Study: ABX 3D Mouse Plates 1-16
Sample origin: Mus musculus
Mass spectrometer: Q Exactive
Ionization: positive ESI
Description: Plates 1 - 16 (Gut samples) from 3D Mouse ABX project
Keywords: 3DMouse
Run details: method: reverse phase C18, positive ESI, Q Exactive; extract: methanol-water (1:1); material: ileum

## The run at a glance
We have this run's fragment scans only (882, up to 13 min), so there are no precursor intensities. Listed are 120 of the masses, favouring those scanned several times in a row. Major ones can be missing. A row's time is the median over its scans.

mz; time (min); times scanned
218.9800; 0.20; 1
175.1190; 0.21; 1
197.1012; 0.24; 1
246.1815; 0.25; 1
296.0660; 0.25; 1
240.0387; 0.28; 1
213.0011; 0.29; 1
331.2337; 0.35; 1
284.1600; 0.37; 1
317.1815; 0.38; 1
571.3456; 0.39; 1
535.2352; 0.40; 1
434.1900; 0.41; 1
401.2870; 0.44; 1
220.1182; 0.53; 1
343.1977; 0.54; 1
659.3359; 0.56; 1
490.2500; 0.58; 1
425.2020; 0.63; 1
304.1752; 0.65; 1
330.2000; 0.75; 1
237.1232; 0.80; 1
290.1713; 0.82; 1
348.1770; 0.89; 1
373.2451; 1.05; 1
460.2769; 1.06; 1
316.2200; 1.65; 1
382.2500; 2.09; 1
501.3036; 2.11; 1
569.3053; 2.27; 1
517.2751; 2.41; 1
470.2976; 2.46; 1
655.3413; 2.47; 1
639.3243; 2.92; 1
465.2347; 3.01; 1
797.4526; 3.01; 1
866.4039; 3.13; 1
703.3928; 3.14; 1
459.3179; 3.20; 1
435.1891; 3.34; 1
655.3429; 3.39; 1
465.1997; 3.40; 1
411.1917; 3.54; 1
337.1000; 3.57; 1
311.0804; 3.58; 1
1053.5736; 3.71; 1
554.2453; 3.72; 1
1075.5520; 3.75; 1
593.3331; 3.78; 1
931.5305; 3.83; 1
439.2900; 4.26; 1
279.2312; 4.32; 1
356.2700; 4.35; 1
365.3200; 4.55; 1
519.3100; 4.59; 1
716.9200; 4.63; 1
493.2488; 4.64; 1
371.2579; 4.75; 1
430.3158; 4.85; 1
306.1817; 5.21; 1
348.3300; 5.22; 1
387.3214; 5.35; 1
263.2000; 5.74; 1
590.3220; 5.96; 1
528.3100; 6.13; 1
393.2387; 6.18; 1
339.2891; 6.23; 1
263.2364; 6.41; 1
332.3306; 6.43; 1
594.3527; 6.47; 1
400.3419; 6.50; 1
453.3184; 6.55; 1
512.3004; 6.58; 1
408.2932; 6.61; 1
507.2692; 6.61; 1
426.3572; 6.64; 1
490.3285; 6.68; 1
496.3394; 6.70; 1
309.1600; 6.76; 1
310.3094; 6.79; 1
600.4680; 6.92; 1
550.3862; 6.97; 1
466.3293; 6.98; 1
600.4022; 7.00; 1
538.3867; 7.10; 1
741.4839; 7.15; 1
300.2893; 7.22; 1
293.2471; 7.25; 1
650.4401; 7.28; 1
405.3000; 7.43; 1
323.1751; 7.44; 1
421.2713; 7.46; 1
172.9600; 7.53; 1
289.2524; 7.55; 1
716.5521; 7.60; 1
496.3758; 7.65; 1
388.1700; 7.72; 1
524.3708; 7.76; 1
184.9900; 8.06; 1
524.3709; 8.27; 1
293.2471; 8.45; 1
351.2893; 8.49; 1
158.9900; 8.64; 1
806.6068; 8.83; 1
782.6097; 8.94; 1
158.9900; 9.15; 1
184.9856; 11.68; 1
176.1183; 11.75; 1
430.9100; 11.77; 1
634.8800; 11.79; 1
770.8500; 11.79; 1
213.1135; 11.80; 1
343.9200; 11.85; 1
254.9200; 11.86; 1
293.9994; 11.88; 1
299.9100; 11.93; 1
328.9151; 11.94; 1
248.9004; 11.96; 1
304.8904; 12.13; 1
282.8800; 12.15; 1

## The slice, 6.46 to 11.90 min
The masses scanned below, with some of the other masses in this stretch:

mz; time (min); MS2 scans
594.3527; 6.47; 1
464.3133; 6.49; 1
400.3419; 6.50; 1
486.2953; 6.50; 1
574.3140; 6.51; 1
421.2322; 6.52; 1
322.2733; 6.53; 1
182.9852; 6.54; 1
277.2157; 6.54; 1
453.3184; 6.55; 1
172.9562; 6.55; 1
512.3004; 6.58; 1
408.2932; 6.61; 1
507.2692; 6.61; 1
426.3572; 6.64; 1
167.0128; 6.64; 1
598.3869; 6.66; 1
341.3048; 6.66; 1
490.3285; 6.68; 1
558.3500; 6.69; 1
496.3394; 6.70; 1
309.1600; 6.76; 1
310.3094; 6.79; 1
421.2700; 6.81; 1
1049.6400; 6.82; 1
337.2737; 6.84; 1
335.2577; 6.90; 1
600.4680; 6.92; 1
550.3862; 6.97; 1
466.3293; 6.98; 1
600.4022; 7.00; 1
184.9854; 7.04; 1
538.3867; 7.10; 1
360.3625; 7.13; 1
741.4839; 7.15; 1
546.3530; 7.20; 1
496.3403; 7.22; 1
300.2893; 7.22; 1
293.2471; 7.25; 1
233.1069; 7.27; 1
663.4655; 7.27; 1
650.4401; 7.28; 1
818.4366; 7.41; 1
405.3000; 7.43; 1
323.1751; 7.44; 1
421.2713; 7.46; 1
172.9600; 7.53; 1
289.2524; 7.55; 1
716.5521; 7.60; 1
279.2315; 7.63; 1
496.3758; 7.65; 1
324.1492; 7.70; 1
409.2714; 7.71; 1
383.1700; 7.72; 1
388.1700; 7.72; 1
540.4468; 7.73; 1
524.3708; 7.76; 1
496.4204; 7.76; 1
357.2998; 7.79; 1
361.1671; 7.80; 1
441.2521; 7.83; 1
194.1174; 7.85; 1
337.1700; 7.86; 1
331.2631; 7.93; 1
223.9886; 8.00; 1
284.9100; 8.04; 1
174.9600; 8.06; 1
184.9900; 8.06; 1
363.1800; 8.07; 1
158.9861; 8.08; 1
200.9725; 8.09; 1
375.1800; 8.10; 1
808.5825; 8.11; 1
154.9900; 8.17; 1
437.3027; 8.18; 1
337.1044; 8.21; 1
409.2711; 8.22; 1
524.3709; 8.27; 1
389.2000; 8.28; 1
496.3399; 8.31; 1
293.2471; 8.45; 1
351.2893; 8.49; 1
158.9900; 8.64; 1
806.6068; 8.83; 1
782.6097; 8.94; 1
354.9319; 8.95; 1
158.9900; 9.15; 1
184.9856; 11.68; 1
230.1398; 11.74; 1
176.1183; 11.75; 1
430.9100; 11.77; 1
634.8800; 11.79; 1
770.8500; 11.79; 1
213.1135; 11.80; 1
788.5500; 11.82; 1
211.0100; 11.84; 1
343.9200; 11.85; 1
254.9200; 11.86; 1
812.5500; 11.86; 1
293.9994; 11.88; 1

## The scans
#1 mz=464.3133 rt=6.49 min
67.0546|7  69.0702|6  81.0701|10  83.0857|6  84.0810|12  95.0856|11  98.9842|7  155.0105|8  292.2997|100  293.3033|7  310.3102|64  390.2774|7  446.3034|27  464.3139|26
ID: C23H47NO6P+; most likely C23H46NO6P as [M+H]+. No structure assigned. (p = 0.98). Likely class: Glycerophospholipids.
Structure candidates for C23H46NO6P [M+H]+, most likely first:
- CCCCCC=CCC=CCCCCCCCCNCCOP(=O)(O)OCC(O)CO (in silico): 0.13
- none of these: 0.87
Fragment ions:
- 67.0546 C5H7+
- 69.0702 C5H9+
- 81.0701 C6H9+
- 83.0857 C6H11+
- 84.0810 C5H10N+
- 95.0856 C7H11+
- 98.9842 H4O4P+
- 155.0105 C3H8O5P+
- 292.2997 C20H38N+
- 310.3102 C20H40NO+
- 390.2774 C20H41NO4P+ loss of C3H6O2
- 446.3034 C23H45NO5P+ loss of H2O
- 464.3139 precursor

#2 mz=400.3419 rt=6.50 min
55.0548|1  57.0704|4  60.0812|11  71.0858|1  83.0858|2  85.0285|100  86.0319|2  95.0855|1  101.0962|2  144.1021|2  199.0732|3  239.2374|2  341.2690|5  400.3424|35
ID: Composition C23H46NO4+; not identified further. (p = 1.00). Likely class: Fatty Acyls.
Fragment ions:
- 57.0704 C4H9+
- 60.0812 C3H10N+
- 85.0285 C4H5O2+
- 341.2690 C20H37O4+ loss of C3H9N
- 400.3424 precursor

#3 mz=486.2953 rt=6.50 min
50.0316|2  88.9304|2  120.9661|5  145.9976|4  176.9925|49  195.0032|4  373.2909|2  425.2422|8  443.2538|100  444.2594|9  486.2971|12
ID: Comes out with scan 1, and together they fit one molecule, C23H46NO6P, as [M+H]+ there and [M+Na]+ here. Lipid LPE O-18:2 (C23H46NO6P, [M+Na]+); chains and positions are not fixed. (p = 0.90).
Fragment ions:
- 145.9976 C2H6NNaO3P+
- 176.9925 C3H7NaO5P+
- 425.2422 C21H39NaO5P+ loss of C2H7NO
- 443.2538 C21H41NaO6P+ loss of C2H5N
- 486.2971 precursor

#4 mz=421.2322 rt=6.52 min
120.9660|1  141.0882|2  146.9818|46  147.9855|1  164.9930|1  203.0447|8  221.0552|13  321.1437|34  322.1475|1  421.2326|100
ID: C18H39NaO7P+; most likely C18H39O7P as [M+Na]+. No structure assigned. (p = 1.00). Likely class: Organic phosphoric acids and derivatives.
Structure candidates for C18H39O7P [M+Na]+, most likely first:
- Tri(butoxyethyl)phosphate, CCCCOCCOP(=O)(OCCOCCCC)OCCOCCCC: 0.17
- none of these: 0.83
Fragment ions:
- 141.0882 C6H14NaO2+
- 146.9818 C2H5NaO4P+
- 203.0447 C6H13NaO4P+
- 221.0552 C6H15NaO5P+
- 321.1437 C12H27NaO6P+
- 421.2326 precursor

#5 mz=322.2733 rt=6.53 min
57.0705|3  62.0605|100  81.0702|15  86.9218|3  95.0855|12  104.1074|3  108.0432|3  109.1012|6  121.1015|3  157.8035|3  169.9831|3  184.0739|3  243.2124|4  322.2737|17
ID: Fragments are those of a N-acylethanolamine. Mass fits NAE 18:3, C20H35NO2, as [M+H]+.
Fragment ions:
- 62.0605 C2H8NO+
- 81.0702 C6H9+
- 95.0855 C7H11+
- 109.1012 C8H13+
- 322.2737 precursor

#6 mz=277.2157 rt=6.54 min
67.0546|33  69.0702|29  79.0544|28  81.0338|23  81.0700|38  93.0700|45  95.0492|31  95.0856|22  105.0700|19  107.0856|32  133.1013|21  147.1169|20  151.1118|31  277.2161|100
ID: Composition C18H29O2+; not identified further. (p = 1.00).
Fragment ions:
- 67.0546 C5H7+
- 69.0702 C5H9+
- 79.0544 C6H7+
- 81.0338 C5H5O+
- 81.0700 C6H9+
- 93.0700 C7H9+
- 95.0492 C6H7O+
- 95.0856 C7H11+
- 105.0700 C8H9+
- 107.0856 C8H11+
- 133.1013 C10H13+
- 147.1169 C11H15+
- 151.1118 C10H15O+
- 277.2161 precursor

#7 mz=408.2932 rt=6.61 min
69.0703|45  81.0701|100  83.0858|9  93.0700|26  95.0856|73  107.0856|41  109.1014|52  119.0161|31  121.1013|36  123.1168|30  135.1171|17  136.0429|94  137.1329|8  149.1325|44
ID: C24H42NO2S+; most likely C24H41NO2S as [M+H]+. No structure assigned. (p = 0.98). Likely class: Prenol lipids.
Structure candidates for C24H41NO2S [M+H]+, most likely first:
- COC(=O)C(N)CSCC=C(C)CCC=C(C)CCC=C(C)CCC=C(C)C: 0.37
- COC(=O)C(CS)NCC=C(C)CCC=C(C)CCC=C(C)CCC=C(C)C: 0.04
- COC(=O)C(N)CSC(C=C(C)CCC=C(C)C)CC=C(C)CCC=C(C)C: 0.03
- none of these: 0.56
Fragment ions:
- 69.0703 C5H9+
- 81.0701 C6H9+
- 83.0858 C6H11+
- 93.0700 C7H9+
- 95.0856 C7H11+
- 107.0856 C8H11+
- 109.1014 C8H13+
- 119.0161 C4H7O2S+
- 121.1013 C9H13+
- 123.1168 C9H15+
- 135.1171 C10H15+
- 136.0429 C4H10NO2S+
- 137.1329 C10H17+
- 149.1325 C11H17+

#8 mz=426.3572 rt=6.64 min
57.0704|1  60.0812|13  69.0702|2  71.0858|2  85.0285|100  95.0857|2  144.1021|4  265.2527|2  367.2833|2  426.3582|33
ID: Composition C25H48NO4+; not identified further. (p = 1.00). Likely class: Fatty Acyls.
Fragment ions:
- 60.0812 C3H10N+
- 85.0285 C4H5O2+
- 426.3582 precursor

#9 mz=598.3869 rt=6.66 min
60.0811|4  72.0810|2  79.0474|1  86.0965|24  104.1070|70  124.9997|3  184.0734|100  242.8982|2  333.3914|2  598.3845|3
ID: Lipid: LPC 24:5 (C32H56NO7P, [M+H]+). Double-bond position and branching are not determined.
Fragment ions:
- 86.0965 C5H12N+
- 104.1070 C5H14NO+
- 184.0734 C5H15NO4P+
- 598.3845 precursor

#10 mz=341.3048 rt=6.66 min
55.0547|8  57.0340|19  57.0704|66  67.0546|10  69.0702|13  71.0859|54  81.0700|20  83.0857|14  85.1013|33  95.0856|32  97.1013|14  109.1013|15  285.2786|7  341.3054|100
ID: Composition C21H41O3+; not identified further. (p = 1.00). Likely class: Glycerolipids.
Fragment ions:
- 55.0547 C4H7+
- 57.0340 C3H5O+
- 57.0704 C4H9+
- 67.0546 C5H7+
- 69.0702 C5H9+
- 71.0859 C5H11+
- 81.0700 C6H9+
- 83.0857 C6H11+
- 85.1013 C6H13+
- 95.0856 C7H11+
- 97.1013 C7H13+
- 109.1013 C8H13+
- 285.2786 C18H37O2+ loss of C3H4O
- 341.3054 precursor

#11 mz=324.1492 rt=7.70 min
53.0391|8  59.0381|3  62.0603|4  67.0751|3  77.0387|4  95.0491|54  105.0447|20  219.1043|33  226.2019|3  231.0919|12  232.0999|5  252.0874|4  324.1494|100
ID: Composition C22H18N3+; not identified further. (p = 0.99).
Fragment ions:
- 53.0391 C4H5+
- 77.0387 C6H5+
- 105.0447 C6H5N2+
- 219.1043 C16H13N+•
- 231.0919 C16H11N2+ loss of C6H7N
- 324.1494 precursor

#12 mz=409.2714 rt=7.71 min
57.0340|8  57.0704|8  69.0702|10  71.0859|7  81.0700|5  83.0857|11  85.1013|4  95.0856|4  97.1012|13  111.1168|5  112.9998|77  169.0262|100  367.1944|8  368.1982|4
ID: C20H42O6P+; most likely C20H41O6P as [M+H]+. No structure assigned. (p = 0.90).
Structure candidates for C20H41O6P [M+H]+, most likely first:
- CCCCCCCCCCCCCCCC1OCC(COP(=O)(O)OC)O1 (in silico): 0.19
- none of these: 0.81
Fragment ions:
- 57.0340 C3H5O+
- 57.0704 C4H9+
- 69.0702 C5H9+
- 71.0859 C5H11+
- 81.0700 C6H9+
- 83.0857 C6H11+
- 85.1013 C6H13+
- 95.0856 C7H11+
- 97.1012 C7H13+
- 111.1168 C8H15+
- 112.9998 CH6O4P+
- 169.0262 C4H10O5P+

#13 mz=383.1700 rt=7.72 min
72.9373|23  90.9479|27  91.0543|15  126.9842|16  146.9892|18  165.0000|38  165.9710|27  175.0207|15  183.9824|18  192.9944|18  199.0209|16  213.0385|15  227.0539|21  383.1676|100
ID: Probably not a sample metabolite as such: iron adduct ion, FeC13H33N3O6+. A better scan would help confirm this. (p = 0.81)

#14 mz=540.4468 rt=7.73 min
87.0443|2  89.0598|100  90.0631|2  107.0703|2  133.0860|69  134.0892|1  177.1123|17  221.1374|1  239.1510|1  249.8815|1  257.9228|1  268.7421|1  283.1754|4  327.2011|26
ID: [M+NH4]+ of C28H58O8; a weak lead is CCCCCCCCCCCCCCOCCOCCOCCOCCOCCOCCOCCO or something close to it. (p = 0.61). Likely class: Organooxygen compounds.
Fragment ions:
- 327.2011 C14H31O8+

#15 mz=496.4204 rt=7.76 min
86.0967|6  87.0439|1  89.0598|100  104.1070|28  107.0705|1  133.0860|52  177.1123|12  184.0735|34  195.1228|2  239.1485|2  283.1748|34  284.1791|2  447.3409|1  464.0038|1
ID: By mass alone: 133.0860 C6H13O3+, 104.1070 C5H14NO+, 89.0598 C4H9O2+, 86.0967 C5H12N+.

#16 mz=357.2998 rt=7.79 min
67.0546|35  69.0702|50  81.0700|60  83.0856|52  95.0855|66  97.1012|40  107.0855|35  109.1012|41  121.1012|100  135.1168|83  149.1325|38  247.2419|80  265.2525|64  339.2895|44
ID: A weak lead: MG 18:1, C21H40O4, [M+H]+. (p = 0.51).
Fragment ions:
- 67.0546 C5H7+
- 69.0702 C5H9+
- 81.0700 C6H9+
- 83.0856 C6H11+
- 95.0855 C7H11+
- 97.1012 C7H13+
- 107.0855 C8H11+
- 109.1012 C8H13+
- 121.1012 C9H13+
- 135.1168 C10H15+
- 149.1325 C11H17+
- 247.2419 C18H31+
- 265.2525 C18H33O+ loss of C3H8O3
- 339.2895 C21H39O3+ loss of H2O

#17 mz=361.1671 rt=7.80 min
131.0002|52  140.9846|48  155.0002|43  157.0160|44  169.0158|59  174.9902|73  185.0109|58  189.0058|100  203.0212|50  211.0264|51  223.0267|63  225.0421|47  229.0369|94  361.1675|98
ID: Reads as metal adduct ion. (p = 0.87)

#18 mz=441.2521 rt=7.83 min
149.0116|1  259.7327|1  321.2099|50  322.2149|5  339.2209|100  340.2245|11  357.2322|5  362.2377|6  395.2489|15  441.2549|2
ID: Tentative formulas, best first: C20H43O6P2+ 0.33; C21H37N4O4S+ 0.26.

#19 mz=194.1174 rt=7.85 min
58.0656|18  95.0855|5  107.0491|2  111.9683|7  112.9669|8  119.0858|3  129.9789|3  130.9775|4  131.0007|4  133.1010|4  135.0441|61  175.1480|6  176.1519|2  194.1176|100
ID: Tentatively (4-carboxyphenyl)methyl-trimethylazanium, C[N+](C)(C)Cc1ccc(C(=O)O)cc1 (C11H16NO2, [M]+). (p = 0.54).
Structure candidates for C11H16NO2 [M]+, most likely first:
- (4-carboxyphenyl)methyl-trimethylazanium, C[N+](C)(C)Cc1ccc(C(=O)O)cc1: 0.54
- (3-carboxyphenyl)methyl-trimethylazanium, C[N+](C)(C)Cc1cccc(C(=O)O)c1: 0.06
- none of these: 0.40
Fragment ions:
- 58.0656 C3H8N+
- 95.0855 C7H11+ loss of C4H5NO2
- 119.0858 C9H11+ loss of C2H5NO2
- 133.1010 C10H13+ loss of CH3NO2
- 135.0441 C8H7O2+ loss of C3H9N
- 194.1176 precursor

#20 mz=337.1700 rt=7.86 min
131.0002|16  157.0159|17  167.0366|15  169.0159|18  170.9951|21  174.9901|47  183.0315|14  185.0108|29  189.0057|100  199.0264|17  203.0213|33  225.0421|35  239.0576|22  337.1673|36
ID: Probably not a sample metabolite as such: nickel adduct ion, NiC15H35O2S+. (p = 0.66)

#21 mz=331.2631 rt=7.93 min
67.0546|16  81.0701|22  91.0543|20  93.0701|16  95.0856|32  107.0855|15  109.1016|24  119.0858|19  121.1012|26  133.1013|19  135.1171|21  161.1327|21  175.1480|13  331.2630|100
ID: A weak lead: FA 22:4;O, C22H36O3, [M+H-H2O]+. (p = 0.83).
Fragment ions:
- 67.0546 C5H7+
- 81.0701 C6H9+
- 91.0543 C7H7+
- 93.0701 C7H9+
- 95.0856 C7H11+
- 107.0855 C8H11+
- 109.1016 C8H13+
- 119.0858 C9H11+
- 121.1012 C9H13+
- 133.1013 C10H13+
- 135.1171 C10H15+
- 161.1327 C12H17+
- 175.1480 C13H19+
- 331.2630 precursor

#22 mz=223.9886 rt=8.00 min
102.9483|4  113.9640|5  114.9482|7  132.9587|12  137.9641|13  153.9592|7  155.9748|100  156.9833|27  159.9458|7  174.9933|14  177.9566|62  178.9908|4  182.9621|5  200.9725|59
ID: Reads as inorganic or metal-containing ion. (p = 0.80)

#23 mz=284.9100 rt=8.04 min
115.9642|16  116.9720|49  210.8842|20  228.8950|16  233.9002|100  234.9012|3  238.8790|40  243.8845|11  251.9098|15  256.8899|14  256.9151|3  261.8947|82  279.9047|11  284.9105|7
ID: Reads as inorganic or metal-containing ion. (p = 0.80)

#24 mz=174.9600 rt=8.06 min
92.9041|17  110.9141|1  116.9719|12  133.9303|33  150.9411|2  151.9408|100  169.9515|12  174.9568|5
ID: Reads as inorganic or metal-containing ion. (p = 0.80)

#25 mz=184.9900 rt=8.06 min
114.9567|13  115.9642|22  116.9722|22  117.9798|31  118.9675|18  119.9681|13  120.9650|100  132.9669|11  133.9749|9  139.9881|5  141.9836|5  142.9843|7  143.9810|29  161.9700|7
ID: Reads as inorganic or metal-containing ion. (p = 0.80)

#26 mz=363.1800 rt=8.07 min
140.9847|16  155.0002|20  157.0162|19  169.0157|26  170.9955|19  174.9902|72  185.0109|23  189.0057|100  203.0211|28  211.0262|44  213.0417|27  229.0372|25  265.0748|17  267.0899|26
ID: Reads as metal adduct ion. (p = 0.86)

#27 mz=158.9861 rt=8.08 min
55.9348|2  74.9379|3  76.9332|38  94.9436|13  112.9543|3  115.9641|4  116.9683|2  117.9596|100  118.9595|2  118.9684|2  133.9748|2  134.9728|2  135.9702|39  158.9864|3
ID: Reads as inorganic or metal-containing ion. (p = 0.80)

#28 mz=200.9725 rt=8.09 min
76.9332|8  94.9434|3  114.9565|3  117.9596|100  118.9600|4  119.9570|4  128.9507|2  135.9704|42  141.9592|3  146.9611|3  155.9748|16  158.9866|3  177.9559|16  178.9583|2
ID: Reads as inorganic or metal-containing ion. (p = 0.80)

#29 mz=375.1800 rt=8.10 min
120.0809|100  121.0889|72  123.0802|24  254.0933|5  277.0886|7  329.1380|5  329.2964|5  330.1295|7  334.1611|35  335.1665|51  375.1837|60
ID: Best ion formula, uncertain: C22H23N4O2+. A better scan would help confirm this. (p = 0.58).
Structure candidates for C22H22N4O2 [M+H]+, most likely first:
- 4,6-bis[(2,4-dimethylphenyl)diazenyl]benzene-1,3-diol, Cc1ccc(N=Nc2cc(N=Nc3ccc(C)cc3C)c(O)cc2O)c(C)c1: 0.05
- Cc1ccc(NN=c2ccc(=O)c(=NNc3ccc(C)cc3C)c2=O)c(C)c1: 0.05
- none of these: 0.90
Fragment ions:
- 120.0809 C8H10N+
- 121.0889 C8H11N+•
- 123.0802 C8H11O+
- 254.0933 C14H12N3O2+
- 375.1837 precursor

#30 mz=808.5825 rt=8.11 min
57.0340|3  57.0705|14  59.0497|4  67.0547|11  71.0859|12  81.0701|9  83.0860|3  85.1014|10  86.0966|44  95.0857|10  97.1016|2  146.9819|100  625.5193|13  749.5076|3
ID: C44H84NNaO8P+; most likely C44H84NO8P as [M+Na]+. No structure assigned. (p = 0.82). Likely class: Glycerophospholipids.
Fragment ions:
- 57.0705 C4H9+
- 67.0547 C5H7+
- 71.0859 C5H11+
- 81.0701 C6H9+
- 85.1014 C6H13+
- 86.0966 C5H12N+
- 95.0857 C7H11+
- 146.9819 C2H5NaO4P+

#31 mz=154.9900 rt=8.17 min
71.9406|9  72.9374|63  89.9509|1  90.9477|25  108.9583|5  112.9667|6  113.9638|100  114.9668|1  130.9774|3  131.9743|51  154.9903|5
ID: Reads as inorganic or metal-containing ion. (p = 0.80)

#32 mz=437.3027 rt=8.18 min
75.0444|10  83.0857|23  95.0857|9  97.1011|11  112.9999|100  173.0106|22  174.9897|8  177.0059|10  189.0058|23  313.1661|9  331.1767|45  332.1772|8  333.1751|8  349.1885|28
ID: C22H46O6P+; most likely C22H45O6P as [M+H]+. No structure assigned. A better scan would help confirm this. (p = 0.76).
Structure candidates for C22H45O6P [M+H]+, most likely first:
- CCCCCCCCC=CCCCCCCCCOCC(O)COP(=O)(O)OC (in silico): 0.13
- none of these: 0.87
Fragment ions:
- 75.0444 C3H7O2+
- 83.0857 C6H11+
- 95.0857 C7H11+
- 97.1011 C7H13+
- 112.9999 CH6O4P+

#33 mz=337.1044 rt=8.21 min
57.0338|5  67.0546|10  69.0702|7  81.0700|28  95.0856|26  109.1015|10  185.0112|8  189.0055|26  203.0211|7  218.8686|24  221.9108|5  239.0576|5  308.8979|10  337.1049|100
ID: Best ion formula, uncertain: C18H18NaO5+. A better scan would help confirm this.

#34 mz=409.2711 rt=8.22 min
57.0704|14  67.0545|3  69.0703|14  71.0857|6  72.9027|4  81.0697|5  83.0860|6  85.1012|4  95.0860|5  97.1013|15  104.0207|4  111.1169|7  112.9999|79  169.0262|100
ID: C20H42O6P+; most likely C20H41O6P as [M+H]+. No structure assigned. (p = 0.90).
Structure candidates for C20H41O6P [M+H]+, most likely first:
- CCCCCCCCCCCCCCCC1OCC(COP(=O)(O)OC)O1 (in silico): 0.19
- none of these: 0.81
Fragment ions:
- 57.0704 C4H9+
- 69.0703 C5H9+
- 71.0857 C5H11+
- 81.0697 C6H9+
- 83.0860 C6H11+
- 95.0860 C7H11+
- 97.1013 C7H13+
- 111.1169 C8H15+
- 112.9999 CH6O4P+
- 169.0262 C4H10O5P+

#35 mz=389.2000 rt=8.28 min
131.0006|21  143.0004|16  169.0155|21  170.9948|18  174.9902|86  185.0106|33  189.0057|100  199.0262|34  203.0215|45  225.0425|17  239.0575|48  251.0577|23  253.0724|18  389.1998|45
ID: Reads as metal adduct ion. (p = 0.86)

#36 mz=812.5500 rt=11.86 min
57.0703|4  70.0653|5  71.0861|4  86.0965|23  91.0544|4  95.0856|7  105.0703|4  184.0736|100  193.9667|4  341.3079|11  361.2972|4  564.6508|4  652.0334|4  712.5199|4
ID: By mass alone: 95.0856 C7H11+, 86.0965 C5H12N+, 70.0653 C4H8N+.

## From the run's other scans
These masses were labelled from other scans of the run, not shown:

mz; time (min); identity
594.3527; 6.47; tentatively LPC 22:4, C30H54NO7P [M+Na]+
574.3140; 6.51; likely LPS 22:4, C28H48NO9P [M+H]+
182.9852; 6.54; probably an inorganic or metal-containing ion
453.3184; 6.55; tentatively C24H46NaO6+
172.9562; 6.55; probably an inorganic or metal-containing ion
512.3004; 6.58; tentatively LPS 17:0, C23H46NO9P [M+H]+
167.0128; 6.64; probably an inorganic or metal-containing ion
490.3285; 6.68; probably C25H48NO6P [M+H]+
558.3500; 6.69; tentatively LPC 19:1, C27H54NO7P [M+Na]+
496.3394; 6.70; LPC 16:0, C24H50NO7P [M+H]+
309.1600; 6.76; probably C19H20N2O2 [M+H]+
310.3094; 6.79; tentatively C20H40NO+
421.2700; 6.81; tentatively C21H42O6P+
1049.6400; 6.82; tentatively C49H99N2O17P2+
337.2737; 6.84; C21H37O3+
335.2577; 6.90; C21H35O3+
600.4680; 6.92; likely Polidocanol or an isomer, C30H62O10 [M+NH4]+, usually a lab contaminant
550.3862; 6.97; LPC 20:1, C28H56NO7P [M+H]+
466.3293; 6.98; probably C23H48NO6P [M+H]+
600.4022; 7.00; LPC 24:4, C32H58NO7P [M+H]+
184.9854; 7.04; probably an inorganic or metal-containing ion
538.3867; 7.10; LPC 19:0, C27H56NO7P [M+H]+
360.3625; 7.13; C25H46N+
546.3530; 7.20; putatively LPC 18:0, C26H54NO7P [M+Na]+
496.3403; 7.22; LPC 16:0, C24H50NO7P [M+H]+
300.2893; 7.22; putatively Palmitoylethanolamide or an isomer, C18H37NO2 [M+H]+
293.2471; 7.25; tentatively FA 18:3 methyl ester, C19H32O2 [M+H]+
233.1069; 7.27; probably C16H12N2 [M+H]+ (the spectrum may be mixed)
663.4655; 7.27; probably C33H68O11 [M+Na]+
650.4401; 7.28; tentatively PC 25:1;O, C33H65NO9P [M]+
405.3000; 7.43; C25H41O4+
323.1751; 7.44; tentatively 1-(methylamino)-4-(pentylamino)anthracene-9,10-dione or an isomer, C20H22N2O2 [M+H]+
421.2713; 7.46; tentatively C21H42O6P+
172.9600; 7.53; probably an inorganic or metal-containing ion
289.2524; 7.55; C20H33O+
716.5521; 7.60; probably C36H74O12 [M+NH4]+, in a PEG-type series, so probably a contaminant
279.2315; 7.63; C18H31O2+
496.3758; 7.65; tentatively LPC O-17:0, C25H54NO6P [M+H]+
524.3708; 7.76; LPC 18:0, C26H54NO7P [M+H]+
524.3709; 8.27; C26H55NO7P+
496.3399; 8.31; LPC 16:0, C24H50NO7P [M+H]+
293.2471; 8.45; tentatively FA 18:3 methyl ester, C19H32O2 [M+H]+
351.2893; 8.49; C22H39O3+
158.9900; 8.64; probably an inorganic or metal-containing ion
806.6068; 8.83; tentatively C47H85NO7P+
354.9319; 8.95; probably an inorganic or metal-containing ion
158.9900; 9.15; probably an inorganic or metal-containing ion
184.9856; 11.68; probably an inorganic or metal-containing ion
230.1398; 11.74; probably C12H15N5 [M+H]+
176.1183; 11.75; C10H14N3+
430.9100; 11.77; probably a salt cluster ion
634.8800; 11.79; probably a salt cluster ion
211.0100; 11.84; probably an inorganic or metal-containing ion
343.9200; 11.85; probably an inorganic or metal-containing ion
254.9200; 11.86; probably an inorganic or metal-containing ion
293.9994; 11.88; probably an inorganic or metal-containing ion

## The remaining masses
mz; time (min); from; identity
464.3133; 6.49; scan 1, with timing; probably [M+H]+ of the molecule that gives 486.2953 (LPE O-18:2)
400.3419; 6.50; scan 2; C23H46NO4+
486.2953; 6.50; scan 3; LPE O-18:2, C23H46NO6P [M+Na]+
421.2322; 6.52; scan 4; probably C18H39O7P [M+Na]+
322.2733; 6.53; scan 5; NAE 18:3, C20H35NO2 [M+H]+
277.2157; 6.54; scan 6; C18H29O2+
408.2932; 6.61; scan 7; probably C24H41NO2S [M+H]+
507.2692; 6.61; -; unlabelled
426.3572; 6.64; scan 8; C25H48NO4+
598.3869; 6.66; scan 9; LPC 24:5, C32H56NO7P [M+H]+
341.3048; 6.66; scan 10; C21H41O3+
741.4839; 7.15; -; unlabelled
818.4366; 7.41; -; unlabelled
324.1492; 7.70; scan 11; C22H18N3+
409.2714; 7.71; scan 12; probably C20H41O6P [M+H]+
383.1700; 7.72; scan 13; probably an iron adduct ion
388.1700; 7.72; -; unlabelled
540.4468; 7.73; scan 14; tentatively CCCCCCCCCCCCCCOCCOCCOCCOCCOCCOCCOCCO or an isomer, C28H58O8 [M+NH4]+, usually a lab contaminant
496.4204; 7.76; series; probably an ethoxylated polymer, one of a series with steps of C2H4O
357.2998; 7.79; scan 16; tentatively MG 18:1, C21H40O4 [M+H]+
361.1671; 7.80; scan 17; probably a metal adduct ion
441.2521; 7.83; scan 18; unlabelled
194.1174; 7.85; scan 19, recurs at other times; tentatively (4-carboxyphenyl)methyl-trimethylazanium, C11H16NO2 [M]+, usually a lab contaminant (perhaps background, or a peak's tail)
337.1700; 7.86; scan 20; probably a nickel adduct ion
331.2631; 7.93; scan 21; tentatively FA 22:4;O, C22H36O3 [M+H-H2O]+
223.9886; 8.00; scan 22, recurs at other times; probably an inorganic or metal-containing ion (perhaps background, or a peak's tail)
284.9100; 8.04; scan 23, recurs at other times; probably an inorganic or metal-containing ion (perhaps background, or a peak's tail)
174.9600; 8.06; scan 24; probably an inorganic or metal-containing ion
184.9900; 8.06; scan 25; probably an inorganic or metal-containing ion
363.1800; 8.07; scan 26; probably a metal adduct ion
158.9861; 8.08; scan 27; probably an inorganic or metal-containing ion
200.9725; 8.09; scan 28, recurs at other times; probably an inorganic or metal-containing ion (perhaps background, or a peak's tail)
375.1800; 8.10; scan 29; tentatively C22H23N4O2+
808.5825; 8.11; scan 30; probably C44H84NO8P [M+Na]+
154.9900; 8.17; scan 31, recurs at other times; probably an inorganic or metal-containing ion (perhaps background, or a peak's tail)
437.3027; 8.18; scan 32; probably C22H45O6P [M+H]+
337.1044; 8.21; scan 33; tentatively C18H18NaO5+
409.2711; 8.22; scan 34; probably C20H41O6P [M+H]+
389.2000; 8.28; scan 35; probably a metal adduct ion
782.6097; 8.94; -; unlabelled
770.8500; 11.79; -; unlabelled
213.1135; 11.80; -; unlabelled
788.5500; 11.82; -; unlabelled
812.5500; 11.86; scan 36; unlabelled

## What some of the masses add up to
- At 6.50 min, 2 masses probably come from one molecule, LPE O-18:2 (C23H46NO6P): 486.2953 [M+Na]+ and 464.3133 [M+H]+.